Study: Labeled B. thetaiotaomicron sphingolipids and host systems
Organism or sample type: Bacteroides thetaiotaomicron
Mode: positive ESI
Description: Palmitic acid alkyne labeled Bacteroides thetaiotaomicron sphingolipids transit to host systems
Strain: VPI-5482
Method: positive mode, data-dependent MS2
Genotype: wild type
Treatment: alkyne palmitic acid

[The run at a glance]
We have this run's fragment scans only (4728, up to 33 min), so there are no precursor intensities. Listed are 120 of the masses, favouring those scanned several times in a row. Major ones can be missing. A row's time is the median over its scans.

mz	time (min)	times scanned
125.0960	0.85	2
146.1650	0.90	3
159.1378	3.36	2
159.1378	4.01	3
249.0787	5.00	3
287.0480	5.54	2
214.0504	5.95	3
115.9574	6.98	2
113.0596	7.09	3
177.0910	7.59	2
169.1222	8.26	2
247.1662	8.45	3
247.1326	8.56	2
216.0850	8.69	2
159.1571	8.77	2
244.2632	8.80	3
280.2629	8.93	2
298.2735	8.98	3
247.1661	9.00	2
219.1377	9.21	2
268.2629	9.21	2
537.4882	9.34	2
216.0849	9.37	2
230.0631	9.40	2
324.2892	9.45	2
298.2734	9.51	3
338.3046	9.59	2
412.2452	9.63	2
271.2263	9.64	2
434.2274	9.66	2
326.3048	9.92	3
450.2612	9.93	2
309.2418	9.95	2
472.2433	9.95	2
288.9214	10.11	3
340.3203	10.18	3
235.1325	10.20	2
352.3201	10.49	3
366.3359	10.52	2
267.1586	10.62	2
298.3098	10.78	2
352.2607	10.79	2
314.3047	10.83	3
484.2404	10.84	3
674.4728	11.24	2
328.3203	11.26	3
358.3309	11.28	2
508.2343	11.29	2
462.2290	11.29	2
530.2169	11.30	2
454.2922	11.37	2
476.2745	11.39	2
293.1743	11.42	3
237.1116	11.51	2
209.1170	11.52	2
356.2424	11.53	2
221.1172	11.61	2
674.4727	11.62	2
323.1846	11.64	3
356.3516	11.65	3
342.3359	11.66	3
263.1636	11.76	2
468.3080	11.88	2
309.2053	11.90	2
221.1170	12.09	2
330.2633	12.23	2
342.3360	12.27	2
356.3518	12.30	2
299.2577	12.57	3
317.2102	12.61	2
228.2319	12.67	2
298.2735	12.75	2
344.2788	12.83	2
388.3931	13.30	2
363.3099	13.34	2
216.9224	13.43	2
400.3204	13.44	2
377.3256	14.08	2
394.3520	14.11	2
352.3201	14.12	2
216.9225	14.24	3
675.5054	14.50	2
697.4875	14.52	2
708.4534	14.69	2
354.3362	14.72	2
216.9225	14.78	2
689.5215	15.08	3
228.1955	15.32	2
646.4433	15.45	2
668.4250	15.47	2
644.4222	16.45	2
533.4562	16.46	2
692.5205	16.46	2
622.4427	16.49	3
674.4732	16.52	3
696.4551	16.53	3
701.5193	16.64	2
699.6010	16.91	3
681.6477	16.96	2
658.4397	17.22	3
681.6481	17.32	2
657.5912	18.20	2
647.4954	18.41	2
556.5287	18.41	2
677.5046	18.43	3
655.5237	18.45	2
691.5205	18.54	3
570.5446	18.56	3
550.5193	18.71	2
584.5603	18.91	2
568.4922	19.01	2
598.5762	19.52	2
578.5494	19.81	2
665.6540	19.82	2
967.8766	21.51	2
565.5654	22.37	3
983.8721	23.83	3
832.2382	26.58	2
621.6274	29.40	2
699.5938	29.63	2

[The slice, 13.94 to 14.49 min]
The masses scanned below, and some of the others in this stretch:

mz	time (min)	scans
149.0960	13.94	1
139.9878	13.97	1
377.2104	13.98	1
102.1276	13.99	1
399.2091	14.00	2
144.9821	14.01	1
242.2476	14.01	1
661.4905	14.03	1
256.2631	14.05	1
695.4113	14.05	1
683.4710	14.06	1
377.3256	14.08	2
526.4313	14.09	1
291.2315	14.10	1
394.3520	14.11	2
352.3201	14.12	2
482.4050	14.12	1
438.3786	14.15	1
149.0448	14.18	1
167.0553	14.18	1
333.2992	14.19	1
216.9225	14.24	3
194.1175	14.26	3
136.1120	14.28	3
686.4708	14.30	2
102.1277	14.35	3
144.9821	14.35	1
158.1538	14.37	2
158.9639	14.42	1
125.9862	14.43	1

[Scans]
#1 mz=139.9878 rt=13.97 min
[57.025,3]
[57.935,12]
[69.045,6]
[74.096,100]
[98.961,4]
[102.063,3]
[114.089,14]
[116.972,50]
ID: Unknown.

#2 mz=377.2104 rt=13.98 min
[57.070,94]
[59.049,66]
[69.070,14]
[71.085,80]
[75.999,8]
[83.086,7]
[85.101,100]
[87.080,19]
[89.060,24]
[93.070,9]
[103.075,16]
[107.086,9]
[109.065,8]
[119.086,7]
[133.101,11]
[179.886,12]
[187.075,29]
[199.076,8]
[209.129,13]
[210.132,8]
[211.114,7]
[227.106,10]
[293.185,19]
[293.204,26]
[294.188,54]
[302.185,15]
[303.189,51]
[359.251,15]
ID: Small ions: 89.060 C4H9O2+, 85.101 C6H13+, 71.085 C5H11+, 59.049 C3H7O+, 57.070 C4H9+. Often a marker: 89.060 (polyethylene glycol unit); isomers are possible. Formula candidates: C25H29O3+ 0.38; C17H33N2O5S+ 0.28.

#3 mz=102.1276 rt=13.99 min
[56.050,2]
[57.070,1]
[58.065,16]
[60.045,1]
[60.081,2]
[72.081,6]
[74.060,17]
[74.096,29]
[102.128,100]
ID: Neutral losses: C2H4 to 74.096. Assigned product ions: 74.096 C4H12N+, 72.081 C4H10N+, 58.065 C3H8N+. Likely formula C6H15N ([M+H]+, ion C6H16N+). (p = 0.89).
Chance of each structure for C6H15N [M+H]+: Triethylamine, CCN(CC)CC, p=44%; none of these, p=56%

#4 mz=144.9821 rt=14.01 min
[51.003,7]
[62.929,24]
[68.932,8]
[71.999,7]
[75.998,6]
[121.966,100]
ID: Reads as inorganic or metal-containing ion. (p = 0.65)

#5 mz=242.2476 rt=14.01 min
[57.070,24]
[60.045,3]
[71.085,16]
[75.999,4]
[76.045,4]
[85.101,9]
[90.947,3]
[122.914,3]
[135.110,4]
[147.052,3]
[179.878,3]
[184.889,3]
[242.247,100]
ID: Best ion formula, uncertain: C15H32NO+. The call may need more than this one scan. (p = 0.82)

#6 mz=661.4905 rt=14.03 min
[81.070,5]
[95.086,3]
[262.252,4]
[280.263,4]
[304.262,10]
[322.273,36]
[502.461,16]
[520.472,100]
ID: Neutral losses: C2H8NO4P to 520.472. Peaks explained: 520.472 C33H62NO3+, 322.273 C20H36NO2+. Probably PE-Cer 33:2;O3, C35H69N2O7P, as [M+H]+. (p = 0.75)

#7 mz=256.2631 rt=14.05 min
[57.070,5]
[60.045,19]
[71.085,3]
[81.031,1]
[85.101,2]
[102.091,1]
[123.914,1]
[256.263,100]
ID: Assigned ions: 60.045 C2H6NO+, 57.070 C4H9+. Likely N-tetradecylacetamide, CCCCCCCCCCCCCCNC(C)=O or a close isomer (C16H33NO, [M+H]+). (p = 0.74)

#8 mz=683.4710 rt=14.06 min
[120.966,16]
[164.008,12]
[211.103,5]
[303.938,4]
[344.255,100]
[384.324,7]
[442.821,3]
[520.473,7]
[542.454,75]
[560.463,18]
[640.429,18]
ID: Appears at about the same time as scan 6, and together they fit one molecule, C35H69N2O7P, as [M+H]+ there and [M+Na]+ here. Tentatively the lipid PE-Cer 33:2;O3 (C35H69N2O7P, [M+Na]+). Another ion of the same compound would help confirm this. (p = 0.61)

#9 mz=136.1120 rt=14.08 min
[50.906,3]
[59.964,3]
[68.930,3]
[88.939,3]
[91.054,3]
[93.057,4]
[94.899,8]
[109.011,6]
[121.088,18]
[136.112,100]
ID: Neutral losses: C2H7N to 91.054. Composition C9H14N+; not identified further.

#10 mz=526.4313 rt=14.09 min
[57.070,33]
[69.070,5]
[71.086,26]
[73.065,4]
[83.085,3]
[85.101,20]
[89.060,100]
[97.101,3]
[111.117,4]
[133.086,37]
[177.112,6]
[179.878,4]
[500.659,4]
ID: Fragment formulas: 85.101 C6H13+, 71.086 C5H11+, 57.070 C4H9+. [M+NH4]+ of C27H56O8; a weak lead is CCCCCCCCCCCCCOCCOCCOCCOCCOCCOCCOCCO or something close to it. (p = 0.69) Likely class: Organooxygen compounds.

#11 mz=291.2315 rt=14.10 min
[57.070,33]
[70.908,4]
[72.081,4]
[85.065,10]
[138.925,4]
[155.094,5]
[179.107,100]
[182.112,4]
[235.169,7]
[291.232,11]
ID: Assigned product ions: 179.107 C11H15O2+, 57.070 C4H9+. Likely formula C19H30O2 ([M+H]+, ion C19H31O2+). (p = 0.98).
Chance of each structure for C19H30O2 [M+H]+: 1-(3,5-ditert-butyl-4-hydroxyphenyl)pentan-1-one, CCCCC(=O)c1cc(C(C)(C)C)c(O)c(C(C)(C)C)c1, p=10%; none of these, p=90%

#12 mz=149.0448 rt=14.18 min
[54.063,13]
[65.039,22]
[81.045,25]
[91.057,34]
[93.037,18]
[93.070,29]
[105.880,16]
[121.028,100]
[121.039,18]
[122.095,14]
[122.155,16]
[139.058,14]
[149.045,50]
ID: Small ions: 81.045 C4H5N2+.

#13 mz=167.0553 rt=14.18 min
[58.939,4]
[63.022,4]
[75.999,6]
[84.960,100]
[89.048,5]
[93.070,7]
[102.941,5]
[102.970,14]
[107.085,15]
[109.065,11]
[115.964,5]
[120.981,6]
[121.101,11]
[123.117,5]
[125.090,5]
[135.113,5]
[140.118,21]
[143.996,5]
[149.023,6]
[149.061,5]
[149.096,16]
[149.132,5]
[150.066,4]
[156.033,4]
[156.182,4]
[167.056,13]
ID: No confident match or formula.

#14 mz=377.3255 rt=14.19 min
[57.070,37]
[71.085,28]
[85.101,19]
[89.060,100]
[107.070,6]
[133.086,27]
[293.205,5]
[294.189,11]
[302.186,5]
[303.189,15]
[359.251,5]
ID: Peaks explained: 107.070 C4H11O3+, 85.101 C6H13+, 71.085 C5H11+, 57.070 C4H9+. [M+H]+ of C21H44O5; a weak lead is 2-[2-[2-(2-tridecoxyethoxy)ethoxy]ethoxy]ethanol, CCCCCCCCCCCCCOCCOCCOCCOCCO or something close to it. (p = 0.56) Likely class: Organooxygen compounds.

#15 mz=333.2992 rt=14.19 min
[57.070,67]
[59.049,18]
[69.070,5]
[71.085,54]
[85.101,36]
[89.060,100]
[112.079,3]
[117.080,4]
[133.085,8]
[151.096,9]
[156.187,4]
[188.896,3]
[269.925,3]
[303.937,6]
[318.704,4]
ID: Assigned product ions: 71.085 C5H11+, 57.070 C4H9+. [M+H]+ of C19H40O4; a weak lead is 2-[2-(2-tridecoxyethoxy)ethoxy]ethanol, CCCCCCCCCCCCCOCCOCCOCCO or something close to it. (p = 0.62)

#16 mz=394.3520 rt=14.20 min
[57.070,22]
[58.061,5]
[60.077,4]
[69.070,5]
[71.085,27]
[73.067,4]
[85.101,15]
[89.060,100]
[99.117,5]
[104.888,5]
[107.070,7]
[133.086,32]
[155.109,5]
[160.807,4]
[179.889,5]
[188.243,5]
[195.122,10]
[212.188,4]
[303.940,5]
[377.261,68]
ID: Fragment formulas: 85.101 C6H13+, 71.085 C5H11+, 57.070 C4H9+. Likely formula C21H44O5 ([M+NH4]+, ion C21H48NO5+). (p = 0.90). Likely class: Organooxygen compounds.
Chance of each structure for C21H44O5 [M+NH4]+: 2-[2-[2-(2-tridecoxyethoxy)ethoxy]ethoxy]ethanol, CCCCCCCCCCCCCOCCOCCOCCOCCO, p=48%; none of these, p=52%

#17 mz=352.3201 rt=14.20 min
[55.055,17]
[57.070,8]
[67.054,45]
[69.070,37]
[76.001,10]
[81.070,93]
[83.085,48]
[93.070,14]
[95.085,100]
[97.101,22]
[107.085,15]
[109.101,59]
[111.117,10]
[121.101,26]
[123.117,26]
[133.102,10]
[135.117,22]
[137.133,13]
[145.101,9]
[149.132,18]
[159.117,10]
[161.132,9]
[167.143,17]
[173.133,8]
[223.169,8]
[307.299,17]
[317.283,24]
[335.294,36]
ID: Neutral losses: NH3 to 335.294, H2O + NH3 to 317.283, CH3NO to 307.299. Likely formula C22H38O2 ([M+NH4]+, ion C22H42NO2+). (p = 0.89) Likely class: Fatty Acyls.

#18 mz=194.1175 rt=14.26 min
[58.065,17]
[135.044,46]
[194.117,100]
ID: Neutral losses: C3H9N to 135.044. Fragment formulas: 135.044 C8H7O2+, 58.065 C3H8N+. [M]+ of C11H16NO2; a weak lead is (4-carboxyphenyl)methyl-trimethylazanium, C[N+](C)(C)Cc1ccc(C(=O)O)cc1 or something close to it. (p = 0.52).
Chance of each structure for C11H16NO2 [M]+: (4-carboxyphenyl)methyl-trimethylazanium, C[N+](C)(C)Cc1ccc(C(=O)O)cc1, p=35%; (3-carboxyphenyl)methyl-trimethylazanium, C[N+](C)(C)Cc1cccc(C(=O)O)c1, p=6%; none of these, p=59%

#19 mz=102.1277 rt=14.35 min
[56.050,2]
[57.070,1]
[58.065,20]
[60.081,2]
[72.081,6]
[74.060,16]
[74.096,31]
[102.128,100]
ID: Neutral losses: C2H4 to 74.096. Assigned product ions: 74.096 C4H12N+, 58.065 C3H8N+. Likely formula C6H15N ([M+H]+, ion C6H16N+). (p = 0.89).
Chance of each structure for C6H15N [M+H]+: Triethylamine, CCN(CC)CC, p=44%; none of these, p=56%

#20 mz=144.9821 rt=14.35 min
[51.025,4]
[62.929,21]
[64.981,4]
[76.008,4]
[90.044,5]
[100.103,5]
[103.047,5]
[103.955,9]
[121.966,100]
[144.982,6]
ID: Reads as inorganic or metal-containing ion. (p = 0.80)

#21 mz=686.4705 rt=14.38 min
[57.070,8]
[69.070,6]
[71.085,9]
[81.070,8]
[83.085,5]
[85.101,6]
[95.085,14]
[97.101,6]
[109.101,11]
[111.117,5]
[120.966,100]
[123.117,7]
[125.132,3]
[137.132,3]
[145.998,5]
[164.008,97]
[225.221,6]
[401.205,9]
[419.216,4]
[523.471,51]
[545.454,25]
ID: Peaks explained: 523.471 C33H63O4+, 164.008 C2H8NNaO4P+. Composition C35H70NNaO8P+; not identified further. (p = 0.97) Likely class: Glycerophospholipids.

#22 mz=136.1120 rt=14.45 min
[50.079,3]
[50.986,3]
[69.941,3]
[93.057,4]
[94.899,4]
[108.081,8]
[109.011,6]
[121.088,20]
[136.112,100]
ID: Composition C9H14N+; not identified further. (p = 1.00)

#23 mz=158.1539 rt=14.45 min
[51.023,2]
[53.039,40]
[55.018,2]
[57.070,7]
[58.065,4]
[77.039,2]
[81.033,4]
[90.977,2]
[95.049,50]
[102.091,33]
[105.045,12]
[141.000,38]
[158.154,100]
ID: Neutral losses: C4H8 to 102.091. Fragments: 102.091 C5H12NO+, 58.065 C3H8N+, 57.070 C4H9+, 53.039 C4H5+. Likely formula C9H19NO ([M+H]+, ion C9H20NO+).

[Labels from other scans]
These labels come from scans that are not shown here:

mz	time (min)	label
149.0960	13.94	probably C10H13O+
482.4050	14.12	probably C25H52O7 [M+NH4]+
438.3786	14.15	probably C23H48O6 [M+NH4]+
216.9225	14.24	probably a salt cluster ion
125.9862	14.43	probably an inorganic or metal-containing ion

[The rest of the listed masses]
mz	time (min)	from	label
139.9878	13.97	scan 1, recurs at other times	unknown (perhaps background, or a peak's tail)
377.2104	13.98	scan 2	unknown
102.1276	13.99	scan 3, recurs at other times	probably C6H15N [M+H]+ (perhaps background, or a peak's tail)
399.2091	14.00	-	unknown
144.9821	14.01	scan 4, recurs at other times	probably an inorganic or metal-containing ion (perhaps background, or a peak's tail)
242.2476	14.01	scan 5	tentatively C15H32NO+
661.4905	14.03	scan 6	likely PE-Cer 33:2;O3, C35H69N2O7P [M+H]+
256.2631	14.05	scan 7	likely N-tetradecylacetamide or an isomer, C16H33NO [M+H]+, usually a lab contaminant
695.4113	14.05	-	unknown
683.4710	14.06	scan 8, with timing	probably [M+Na]+ of the molecule that gives 661.4905 (likely PE-Cer 33:2;O3)
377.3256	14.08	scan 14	tentatively 2-[2-[2-(2-tridecoxyethoxy)ethoxy]ethoxy]ethanol or an isomer, C21H44O5 [M+H]+, usually a lab contaminant
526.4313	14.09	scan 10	tentatively CCCCCCCCCCCCCOCCOCCOCCOCCOCCOCCOCCO or an isomer, C27H56O8 [M+NH4]+, usually a lab contaminant
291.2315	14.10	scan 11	probably C19H30O2 [M+H]+
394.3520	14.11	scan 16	probably C21H44O5 [M+NH4]+
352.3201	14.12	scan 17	probably C22H38O2 [M+NH4]+
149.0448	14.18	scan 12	unknown
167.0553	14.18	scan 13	unknown
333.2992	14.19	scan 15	tentatively 2-[2-(2-tridecoxyethoxy)ethoxy]ethanol or an isomer, C19H40O4 [M+H]+, usually a lab contaminant
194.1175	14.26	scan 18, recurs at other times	tentatively (4-carboxyphenyl)methyl-trimethylazanium or an isomer, C11H16NO2 [M]+, usually a lab contaminant (perhaps background, or a peak's tail)
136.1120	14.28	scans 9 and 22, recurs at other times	probably C9H14N+ (perhaps background, or a peak's tail)
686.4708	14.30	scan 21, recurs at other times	C35H70NNaO8P+ (perhaps background, or a peak's tail)
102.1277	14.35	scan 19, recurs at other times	probably C6H15N [M+H]+ (perhaps background, or a peak's tail)
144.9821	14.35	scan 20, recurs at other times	probably an inorganic or metal-containing ion (perhaps background, or a peak's tail)
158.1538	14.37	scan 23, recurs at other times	probably C9H19NO [M+H]+ (perhaps background, or a peak's tail)
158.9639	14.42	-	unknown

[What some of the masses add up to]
- At 14.03 min, 2 masses probably come from one molecule, likely PE-Cer 33:2;O3 (C35H69N2O7P): 661.4905 [M+H]+ and 683.4710 [M+Na]+.